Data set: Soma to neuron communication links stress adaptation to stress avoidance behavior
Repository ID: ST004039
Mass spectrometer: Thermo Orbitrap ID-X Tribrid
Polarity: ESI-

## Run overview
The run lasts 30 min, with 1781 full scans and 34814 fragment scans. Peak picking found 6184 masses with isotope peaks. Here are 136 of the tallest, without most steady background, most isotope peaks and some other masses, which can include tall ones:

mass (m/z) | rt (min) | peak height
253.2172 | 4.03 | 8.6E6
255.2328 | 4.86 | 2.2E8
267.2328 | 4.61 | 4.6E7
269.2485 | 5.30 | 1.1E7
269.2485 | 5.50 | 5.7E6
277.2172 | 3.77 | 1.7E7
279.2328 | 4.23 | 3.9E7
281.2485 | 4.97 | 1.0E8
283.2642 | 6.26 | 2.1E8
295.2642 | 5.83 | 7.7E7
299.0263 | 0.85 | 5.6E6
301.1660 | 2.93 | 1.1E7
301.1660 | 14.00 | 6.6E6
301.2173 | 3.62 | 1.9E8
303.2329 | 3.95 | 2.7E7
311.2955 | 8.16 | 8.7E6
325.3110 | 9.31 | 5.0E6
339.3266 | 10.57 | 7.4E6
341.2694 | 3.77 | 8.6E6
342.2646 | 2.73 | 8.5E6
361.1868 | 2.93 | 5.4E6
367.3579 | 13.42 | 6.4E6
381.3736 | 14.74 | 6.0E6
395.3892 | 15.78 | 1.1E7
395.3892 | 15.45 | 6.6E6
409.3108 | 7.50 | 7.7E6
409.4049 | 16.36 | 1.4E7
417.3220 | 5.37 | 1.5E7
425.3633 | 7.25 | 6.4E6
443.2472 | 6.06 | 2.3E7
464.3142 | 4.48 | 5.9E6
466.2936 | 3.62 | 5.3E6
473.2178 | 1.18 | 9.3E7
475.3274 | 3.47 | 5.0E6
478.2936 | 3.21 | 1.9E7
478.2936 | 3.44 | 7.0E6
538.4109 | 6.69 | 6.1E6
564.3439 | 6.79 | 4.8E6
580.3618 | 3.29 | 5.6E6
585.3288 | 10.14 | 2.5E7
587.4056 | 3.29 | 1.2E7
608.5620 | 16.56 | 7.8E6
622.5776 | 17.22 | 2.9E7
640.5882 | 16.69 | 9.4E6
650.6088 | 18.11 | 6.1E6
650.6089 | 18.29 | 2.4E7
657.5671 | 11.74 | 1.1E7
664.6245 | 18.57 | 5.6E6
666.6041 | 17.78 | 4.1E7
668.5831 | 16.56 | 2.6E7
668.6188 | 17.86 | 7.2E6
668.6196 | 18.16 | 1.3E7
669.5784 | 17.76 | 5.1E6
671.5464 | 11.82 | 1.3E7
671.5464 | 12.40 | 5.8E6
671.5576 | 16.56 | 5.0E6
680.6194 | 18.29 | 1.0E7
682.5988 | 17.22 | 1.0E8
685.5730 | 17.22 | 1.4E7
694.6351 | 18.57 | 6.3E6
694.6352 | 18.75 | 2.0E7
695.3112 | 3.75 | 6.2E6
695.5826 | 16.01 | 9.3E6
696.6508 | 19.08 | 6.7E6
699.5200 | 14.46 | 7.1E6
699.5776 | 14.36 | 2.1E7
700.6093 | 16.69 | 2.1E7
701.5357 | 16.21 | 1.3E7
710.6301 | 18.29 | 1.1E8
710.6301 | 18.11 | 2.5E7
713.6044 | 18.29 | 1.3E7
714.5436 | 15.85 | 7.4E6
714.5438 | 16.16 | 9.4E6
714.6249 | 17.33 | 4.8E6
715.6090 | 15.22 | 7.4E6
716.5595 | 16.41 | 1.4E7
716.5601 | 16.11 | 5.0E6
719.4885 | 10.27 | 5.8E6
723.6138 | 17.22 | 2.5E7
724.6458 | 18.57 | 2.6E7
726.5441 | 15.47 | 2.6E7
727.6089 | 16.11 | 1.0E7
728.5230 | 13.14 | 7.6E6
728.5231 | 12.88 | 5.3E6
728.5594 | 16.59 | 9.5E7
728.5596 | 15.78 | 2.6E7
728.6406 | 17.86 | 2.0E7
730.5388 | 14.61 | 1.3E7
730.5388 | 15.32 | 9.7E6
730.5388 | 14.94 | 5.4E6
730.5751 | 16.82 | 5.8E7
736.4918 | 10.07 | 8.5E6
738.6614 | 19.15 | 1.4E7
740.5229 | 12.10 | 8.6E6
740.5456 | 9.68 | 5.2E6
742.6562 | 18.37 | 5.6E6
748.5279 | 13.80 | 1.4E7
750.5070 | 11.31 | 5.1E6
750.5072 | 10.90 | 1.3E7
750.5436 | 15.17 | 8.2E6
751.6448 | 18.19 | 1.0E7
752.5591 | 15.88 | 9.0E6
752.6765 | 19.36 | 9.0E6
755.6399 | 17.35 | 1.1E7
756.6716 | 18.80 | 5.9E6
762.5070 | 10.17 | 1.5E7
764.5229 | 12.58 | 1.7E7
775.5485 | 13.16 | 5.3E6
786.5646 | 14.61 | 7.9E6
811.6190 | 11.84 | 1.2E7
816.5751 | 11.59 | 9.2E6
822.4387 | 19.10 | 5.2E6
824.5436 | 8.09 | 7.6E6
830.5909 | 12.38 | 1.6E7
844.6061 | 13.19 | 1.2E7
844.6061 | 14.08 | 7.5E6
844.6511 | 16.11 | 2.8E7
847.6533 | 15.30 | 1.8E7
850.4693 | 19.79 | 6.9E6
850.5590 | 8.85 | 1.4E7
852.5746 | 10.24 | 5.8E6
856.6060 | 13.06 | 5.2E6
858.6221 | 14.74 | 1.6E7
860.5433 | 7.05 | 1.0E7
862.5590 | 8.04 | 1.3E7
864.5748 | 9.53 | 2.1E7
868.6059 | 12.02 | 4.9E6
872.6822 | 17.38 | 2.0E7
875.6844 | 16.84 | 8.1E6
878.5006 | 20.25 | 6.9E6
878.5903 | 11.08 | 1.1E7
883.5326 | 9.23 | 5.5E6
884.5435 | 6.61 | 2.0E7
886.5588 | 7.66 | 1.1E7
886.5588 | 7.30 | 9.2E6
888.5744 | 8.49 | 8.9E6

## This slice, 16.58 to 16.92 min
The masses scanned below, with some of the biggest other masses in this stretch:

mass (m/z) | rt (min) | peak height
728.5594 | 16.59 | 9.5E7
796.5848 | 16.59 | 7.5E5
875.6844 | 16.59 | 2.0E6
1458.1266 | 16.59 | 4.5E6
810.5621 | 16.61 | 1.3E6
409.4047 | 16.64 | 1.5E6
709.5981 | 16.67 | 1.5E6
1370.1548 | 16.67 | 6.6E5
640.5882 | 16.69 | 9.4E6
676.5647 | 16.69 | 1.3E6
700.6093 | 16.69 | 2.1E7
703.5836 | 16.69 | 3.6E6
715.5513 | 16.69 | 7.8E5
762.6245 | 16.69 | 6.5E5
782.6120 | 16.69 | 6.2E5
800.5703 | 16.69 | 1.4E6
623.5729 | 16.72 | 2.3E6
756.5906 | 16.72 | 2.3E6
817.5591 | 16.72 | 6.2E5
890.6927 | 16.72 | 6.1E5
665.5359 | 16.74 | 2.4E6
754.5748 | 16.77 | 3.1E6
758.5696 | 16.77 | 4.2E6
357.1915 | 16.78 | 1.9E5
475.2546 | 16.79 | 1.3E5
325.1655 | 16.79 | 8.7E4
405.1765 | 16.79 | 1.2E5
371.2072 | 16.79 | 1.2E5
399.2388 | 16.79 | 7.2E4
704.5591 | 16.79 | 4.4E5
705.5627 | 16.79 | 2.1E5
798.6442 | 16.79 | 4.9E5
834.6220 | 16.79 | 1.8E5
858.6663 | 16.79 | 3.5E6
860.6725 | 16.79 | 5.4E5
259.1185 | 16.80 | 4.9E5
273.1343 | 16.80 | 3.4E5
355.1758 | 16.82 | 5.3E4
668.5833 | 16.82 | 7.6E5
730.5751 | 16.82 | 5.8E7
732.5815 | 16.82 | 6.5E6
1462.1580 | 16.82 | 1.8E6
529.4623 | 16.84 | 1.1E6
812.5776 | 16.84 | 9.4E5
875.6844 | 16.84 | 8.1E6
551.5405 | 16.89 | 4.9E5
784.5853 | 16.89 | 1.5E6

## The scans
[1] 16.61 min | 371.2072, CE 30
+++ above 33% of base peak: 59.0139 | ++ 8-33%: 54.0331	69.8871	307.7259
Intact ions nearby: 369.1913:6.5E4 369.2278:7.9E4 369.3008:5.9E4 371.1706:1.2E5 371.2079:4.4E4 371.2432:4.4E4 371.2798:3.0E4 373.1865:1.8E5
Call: Composition C19H31O7-; not identified further.
Peak formulas, by exact mass: 59.0139 C2H3O2-

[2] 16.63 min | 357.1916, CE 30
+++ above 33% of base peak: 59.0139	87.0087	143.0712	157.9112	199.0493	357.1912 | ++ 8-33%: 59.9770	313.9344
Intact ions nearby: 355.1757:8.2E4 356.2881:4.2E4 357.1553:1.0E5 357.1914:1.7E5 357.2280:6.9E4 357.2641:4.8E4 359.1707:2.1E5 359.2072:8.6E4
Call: Composition C18H29O7-; not identified further.
Peak formulas, by exact mass: 357.1912 C18H29O7- precursor | 143.0712 C7H11O3- | 87.0087 C3H3O3- | 59.0139 C2H3O2-

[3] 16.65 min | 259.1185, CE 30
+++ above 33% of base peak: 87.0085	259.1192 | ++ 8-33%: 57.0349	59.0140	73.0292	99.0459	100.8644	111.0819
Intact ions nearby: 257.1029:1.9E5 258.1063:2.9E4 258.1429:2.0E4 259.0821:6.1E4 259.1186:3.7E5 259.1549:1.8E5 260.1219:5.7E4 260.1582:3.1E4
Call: Composition C12H19O6-; not identified further.
Peak formulas, by exact mass: 259.1192 C12H19O6- precursor | 111.0819 C7H11O- | 99.0459 C5H7O2- | 87.0085 C3H3O3- | 73.0292 C3H5O2- | 59.0140 C2H3O2- | 57.0349 C3H5O-

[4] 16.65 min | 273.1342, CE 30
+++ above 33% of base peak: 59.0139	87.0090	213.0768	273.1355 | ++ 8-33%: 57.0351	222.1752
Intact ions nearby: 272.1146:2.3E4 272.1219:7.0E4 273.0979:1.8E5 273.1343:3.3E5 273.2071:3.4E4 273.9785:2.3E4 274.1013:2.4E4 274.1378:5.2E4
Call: Composition C13H21O6-; not identified further.
Peak formulas, by exact mass: 273.1355 C13H21O6- precursor | 213.0768 C10H13O5- | 87.0090 C3H3O3- | 59.0139 C2H3O2- | 57.0351 C3H5O-

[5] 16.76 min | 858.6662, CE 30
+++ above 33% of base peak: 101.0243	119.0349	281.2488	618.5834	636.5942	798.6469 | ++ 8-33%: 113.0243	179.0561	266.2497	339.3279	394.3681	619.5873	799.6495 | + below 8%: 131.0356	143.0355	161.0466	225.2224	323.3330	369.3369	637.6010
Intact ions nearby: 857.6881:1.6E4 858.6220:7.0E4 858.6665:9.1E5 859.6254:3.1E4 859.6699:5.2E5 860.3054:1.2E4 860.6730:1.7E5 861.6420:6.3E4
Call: Likely formula C46H89NO9 ([M+CH3COO]-, ion C48H92NO11-). Likely class: Fatty Acyls.
Peak formulas, by exact mass: 798.6469 C46H88NO9- | 636.5942 C40H78NO4- | 618.5834 C40H76NO3- | 394.3681 C25H48NO2- | 369.3369 C23H45O3- | 281.2488 C18H33O2- | 266.2497 C17H32NO- | 225.2224 C15H29O- | 179.0561 C6H11O6- | 143.0355 C6H7O4- | 131.0356 C5H7O4- | 119.0349 C4H7O4- | 113.0243 C5H5O3- | 101.0243 C4H5O3-

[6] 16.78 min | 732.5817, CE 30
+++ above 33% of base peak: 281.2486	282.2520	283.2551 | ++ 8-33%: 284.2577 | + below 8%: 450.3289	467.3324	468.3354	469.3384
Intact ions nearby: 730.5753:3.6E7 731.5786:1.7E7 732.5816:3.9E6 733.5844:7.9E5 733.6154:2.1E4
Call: Composition C41H81NO7P-; not identified further. Likely class: Glycerophospholipids. The selected precursor is its M+2 isotope peak.

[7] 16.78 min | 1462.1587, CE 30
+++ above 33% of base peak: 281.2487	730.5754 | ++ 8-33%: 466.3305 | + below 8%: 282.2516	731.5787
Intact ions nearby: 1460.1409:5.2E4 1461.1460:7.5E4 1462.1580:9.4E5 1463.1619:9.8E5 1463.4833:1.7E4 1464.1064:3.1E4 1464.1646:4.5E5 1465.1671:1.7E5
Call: Composition C82H163N2O14P2-; not identified further. Likely class: Glycerophospholipids. This ion alone may not settle the call.
Peak formulas, by exact mass: 466.3305 C23H49NO6P- | 281.2487 C18H33O2-

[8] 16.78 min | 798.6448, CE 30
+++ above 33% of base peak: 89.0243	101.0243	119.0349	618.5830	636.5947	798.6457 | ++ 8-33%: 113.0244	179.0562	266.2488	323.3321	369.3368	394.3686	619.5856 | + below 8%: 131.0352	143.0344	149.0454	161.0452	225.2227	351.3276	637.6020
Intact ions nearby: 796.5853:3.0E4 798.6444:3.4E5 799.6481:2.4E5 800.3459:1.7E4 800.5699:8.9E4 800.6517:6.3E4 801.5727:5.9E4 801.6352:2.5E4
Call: Elutes with scan 5, and the two masses fit one molecule, C46H89NO9, as [M+CH3COO]- there and [M-H]- here. Lipid HexCer 40:1;O3 (C46H89NO9, [M-H]-); chains and positions are not fixed.
Peak formulas, by exact mass: 798.6457 C46H88NO9- precursor | 636.5947 C40H78NO4- | 618.5830 C40H76NO3- | 394.3686 C25H48NO2- | 369.3368 C23H45O3- | 351.3276 C23H43O2- | 323.3321 C22H43O- | 266.2488 C17H32NO- | 225.2227 C15H29O- | 179.0562 C6H11O6- | 161.0452 C6H9O5- | 149.0454 C5H9O5- | 143.0344 C6H7O4- | 131.0352 C5H7O4- | 119.0349 C4H7O4- | 113.0244 C5H5O3- | 101.0243 C4H5O3- | 89.0243 C3H5O3-

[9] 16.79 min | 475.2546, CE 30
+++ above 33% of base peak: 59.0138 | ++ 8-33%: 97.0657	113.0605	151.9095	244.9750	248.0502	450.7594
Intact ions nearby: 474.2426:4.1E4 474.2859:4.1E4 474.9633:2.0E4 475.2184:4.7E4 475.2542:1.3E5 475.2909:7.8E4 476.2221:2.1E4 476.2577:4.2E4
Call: Composition C23H39O10-; not identified further. This scan alone may not settle the call. The spectrum may be mixed.
Peak formulas, by exact mass: 113.0605 C6H9O2- | 97.0657 C6H9O- | 59.0138 C2H3O2-

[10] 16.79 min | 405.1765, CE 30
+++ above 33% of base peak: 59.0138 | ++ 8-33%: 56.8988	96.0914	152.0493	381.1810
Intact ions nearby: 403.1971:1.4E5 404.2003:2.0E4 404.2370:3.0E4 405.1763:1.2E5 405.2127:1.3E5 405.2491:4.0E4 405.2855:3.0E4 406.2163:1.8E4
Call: Composition C18H29O10-; not identified further. This scan alone may not settle the call. The spectrum may be mixed.
Peak formulas, by exact mass: 59.0138 C2H3O2-

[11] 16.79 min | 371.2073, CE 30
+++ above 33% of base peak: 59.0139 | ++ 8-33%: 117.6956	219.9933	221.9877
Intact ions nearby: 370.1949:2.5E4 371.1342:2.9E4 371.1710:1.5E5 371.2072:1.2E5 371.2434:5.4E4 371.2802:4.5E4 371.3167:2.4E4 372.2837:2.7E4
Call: Best ion formula, uncertain: C19H31O7-. The spectrum may be mixed.
Peak formulas, by exact mass: 59.0139 C2H3O2-

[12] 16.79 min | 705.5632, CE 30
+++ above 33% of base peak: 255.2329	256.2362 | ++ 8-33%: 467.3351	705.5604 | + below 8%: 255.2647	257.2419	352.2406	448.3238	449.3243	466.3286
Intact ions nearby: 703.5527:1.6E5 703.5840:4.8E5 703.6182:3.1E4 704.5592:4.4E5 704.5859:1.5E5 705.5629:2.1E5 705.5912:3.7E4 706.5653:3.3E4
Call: Probably PE O-34:0, C39H80NO7P, as [M-H]-. The selected precursor is its M+1 isotope peak.

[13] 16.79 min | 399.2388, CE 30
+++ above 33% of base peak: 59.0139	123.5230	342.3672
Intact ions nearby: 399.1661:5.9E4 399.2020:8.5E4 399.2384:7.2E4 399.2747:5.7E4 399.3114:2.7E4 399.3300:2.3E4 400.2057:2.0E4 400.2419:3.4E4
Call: Composition C21H35O7-; not identified further. This scan alone may not settle the call. The spectrum may be mixed.
Peak formulas, by exact mass: 59.0139 C2H3O2-

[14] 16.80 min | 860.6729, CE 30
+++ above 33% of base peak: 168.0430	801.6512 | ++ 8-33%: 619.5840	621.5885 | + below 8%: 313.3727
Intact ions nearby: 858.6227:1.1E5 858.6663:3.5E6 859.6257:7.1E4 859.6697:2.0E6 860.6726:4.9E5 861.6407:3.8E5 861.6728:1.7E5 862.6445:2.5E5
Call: Best ion formula, uncertain: C48H92NO11-. The selected precursor is its M+2 isotope peak.

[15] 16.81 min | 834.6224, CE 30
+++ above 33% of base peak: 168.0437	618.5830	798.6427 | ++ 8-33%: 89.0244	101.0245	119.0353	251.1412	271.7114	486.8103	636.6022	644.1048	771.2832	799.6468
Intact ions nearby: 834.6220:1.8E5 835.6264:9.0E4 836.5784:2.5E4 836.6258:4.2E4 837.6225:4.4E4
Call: Appears at about the same time as scan 8, and together they fit one molecule, C46H89NO9, as [M-H]- there and [M+Cl]- here. So this ion is probably C46H89ClNO9-.

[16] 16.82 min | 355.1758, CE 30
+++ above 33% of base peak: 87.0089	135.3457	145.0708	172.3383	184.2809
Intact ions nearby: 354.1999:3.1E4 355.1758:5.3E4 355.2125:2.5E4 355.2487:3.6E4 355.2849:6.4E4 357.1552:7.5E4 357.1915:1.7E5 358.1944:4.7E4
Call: Best ion formula, uncertain: C18H27O7-. This scan alone may not settle the call. The spectrum may be mixed.

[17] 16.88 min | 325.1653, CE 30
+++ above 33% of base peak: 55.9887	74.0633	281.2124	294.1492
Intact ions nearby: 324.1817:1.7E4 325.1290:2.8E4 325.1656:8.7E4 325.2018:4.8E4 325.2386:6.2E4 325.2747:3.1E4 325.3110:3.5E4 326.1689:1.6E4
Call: Composition C17H25O6-; not identified further. This ion alone may not settle the call. The spectrum may be mixed.

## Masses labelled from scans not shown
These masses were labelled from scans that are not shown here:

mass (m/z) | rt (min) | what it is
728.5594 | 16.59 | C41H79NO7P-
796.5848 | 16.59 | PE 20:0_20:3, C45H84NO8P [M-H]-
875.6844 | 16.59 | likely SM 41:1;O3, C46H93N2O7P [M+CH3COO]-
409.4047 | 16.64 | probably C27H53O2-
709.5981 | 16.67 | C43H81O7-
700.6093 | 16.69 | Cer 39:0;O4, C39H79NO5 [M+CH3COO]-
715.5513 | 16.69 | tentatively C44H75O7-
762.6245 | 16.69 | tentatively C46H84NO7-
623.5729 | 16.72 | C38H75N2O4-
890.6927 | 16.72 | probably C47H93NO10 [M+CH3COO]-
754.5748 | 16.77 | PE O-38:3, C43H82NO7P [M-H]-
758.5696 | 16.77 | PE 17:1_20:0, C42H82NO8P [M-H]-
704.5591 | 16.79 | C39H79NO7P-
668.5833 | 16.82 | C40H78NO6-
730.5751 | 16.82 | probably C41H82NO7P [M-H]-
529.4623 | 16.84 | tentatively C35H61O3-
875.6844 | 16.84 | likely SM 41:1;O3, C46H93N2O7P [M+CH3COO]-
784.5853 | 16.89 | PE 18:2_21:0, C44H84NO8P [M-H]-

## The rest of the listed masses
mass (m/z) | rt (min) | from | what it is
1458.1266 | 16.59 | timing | probably [2M-H]- of the molecule that gives 728.5594 (C41H80NO7P)
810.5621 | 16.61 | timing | probably [M-H+CH3COONa]- of the molecule that gives 728.5594 (C41H80NO7P)
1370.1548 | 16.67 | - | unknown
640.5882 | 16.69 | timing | probably [M-H]- of the molecule that gives 700.6093 (Cer 39:0;O4)
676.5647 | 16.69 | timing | probably [M+Cl]- of the molecule that gives 700.6093 (Cer 39:0;O4)
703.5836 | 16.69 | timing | probably [M+NO3]- of the molecule that gives 700.6093 (Cer 39:0;O4)
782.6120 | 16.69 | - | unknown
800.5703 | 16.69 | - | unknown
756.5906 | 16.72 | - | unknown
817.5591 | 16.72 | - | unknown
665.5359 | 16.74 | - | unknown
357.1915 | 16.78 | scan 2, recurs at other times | C18H29O7- (perhaps background, or a peak's tail)
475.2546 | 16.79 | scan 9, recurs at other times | probably C23H39O10- (the spectrum may be mixed) (perhaps background, or a peak's tail)
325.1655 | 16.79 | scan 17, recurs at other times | probably C17H25O6- (the spectrum may be mixed) (perhaps background, or a peak's tail)
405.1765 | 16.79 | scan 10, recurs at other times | probably C18H29O10- (the spectrum may be mixed) (perhaps background, or a peak's tail)
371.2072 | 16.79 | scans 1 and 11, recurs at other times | C19H31O7- (perhaps background, or a peak's tail)
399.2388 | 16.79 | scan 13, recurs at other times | probably C21H35O7- (the spectrum may be mixed) (perhaps background, or a peak's tail)
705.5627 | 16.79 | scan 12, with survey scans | probably an isotope peak of 704.5591
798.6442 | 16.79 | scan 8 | HexCer 40:1;O3, C46H89NO9 [M-H]-
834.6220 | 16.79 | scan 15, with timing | probably [M+Cl]- of the molecule that gives 798.6442 (HexCer 40:1;O3)
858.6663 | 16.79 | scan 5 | probably C46H89NO9 [M+CH3COO]-
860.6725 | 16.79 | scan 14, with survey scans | probably an isotope peak of 858.6663
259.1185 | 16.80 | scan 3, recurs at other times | C12H19O6- (perhaps background, or a peak's tail)
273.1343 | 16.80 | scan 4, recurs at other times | C13H21O6- (perhaps background, or a peak's tail)
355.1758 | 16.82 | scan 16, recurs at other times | tentatively C18H27O7- (the spectrum may be mixed) (perhaps background, or a peak's tail)
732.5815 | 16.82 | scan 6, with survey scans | probably an isotope peak of 730.5751
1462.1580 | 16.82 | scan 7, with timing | probably [2M-H]- of the molecule that gives 730.5751 (C41H82NO7P)
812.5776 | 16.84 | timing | probably [M-H+CH3COONa]- of the molecule that gives 730.5751 (C41H82NO7P)
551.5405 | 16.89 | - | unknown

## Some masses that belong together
- At 16.59 min, 3 masses probably come from one molecule, C41H80NO7P: 728.5594 [M-H]-, 810.5621 [M-H+CH3COONa]- and 1458.1266 [2M-H]-.
- At 16.69 min, 4 masses probably come from one molecule, Cer 39:0;O4 (C39H79NO5): 700.6093 [M+CH3COO]-, 640.5882 [M-H]-, 676.5647 [M+Cl]- and 703.5836 [M+NO3]-.
- At 16.79 min, 2 masses probably come from one molecule, HexCer 40:1;O3 (C46H89NO9): 798.6442 [M-H]- and 834.6220 [M+Cl]-.
- At 16.82 min, 3 masses probably come from one molecule, C41H82NO7P: 730.5751 [M-H]-, 812.5776 [M-H+CH3COONa]- and 1462.1580 [2M-H]-.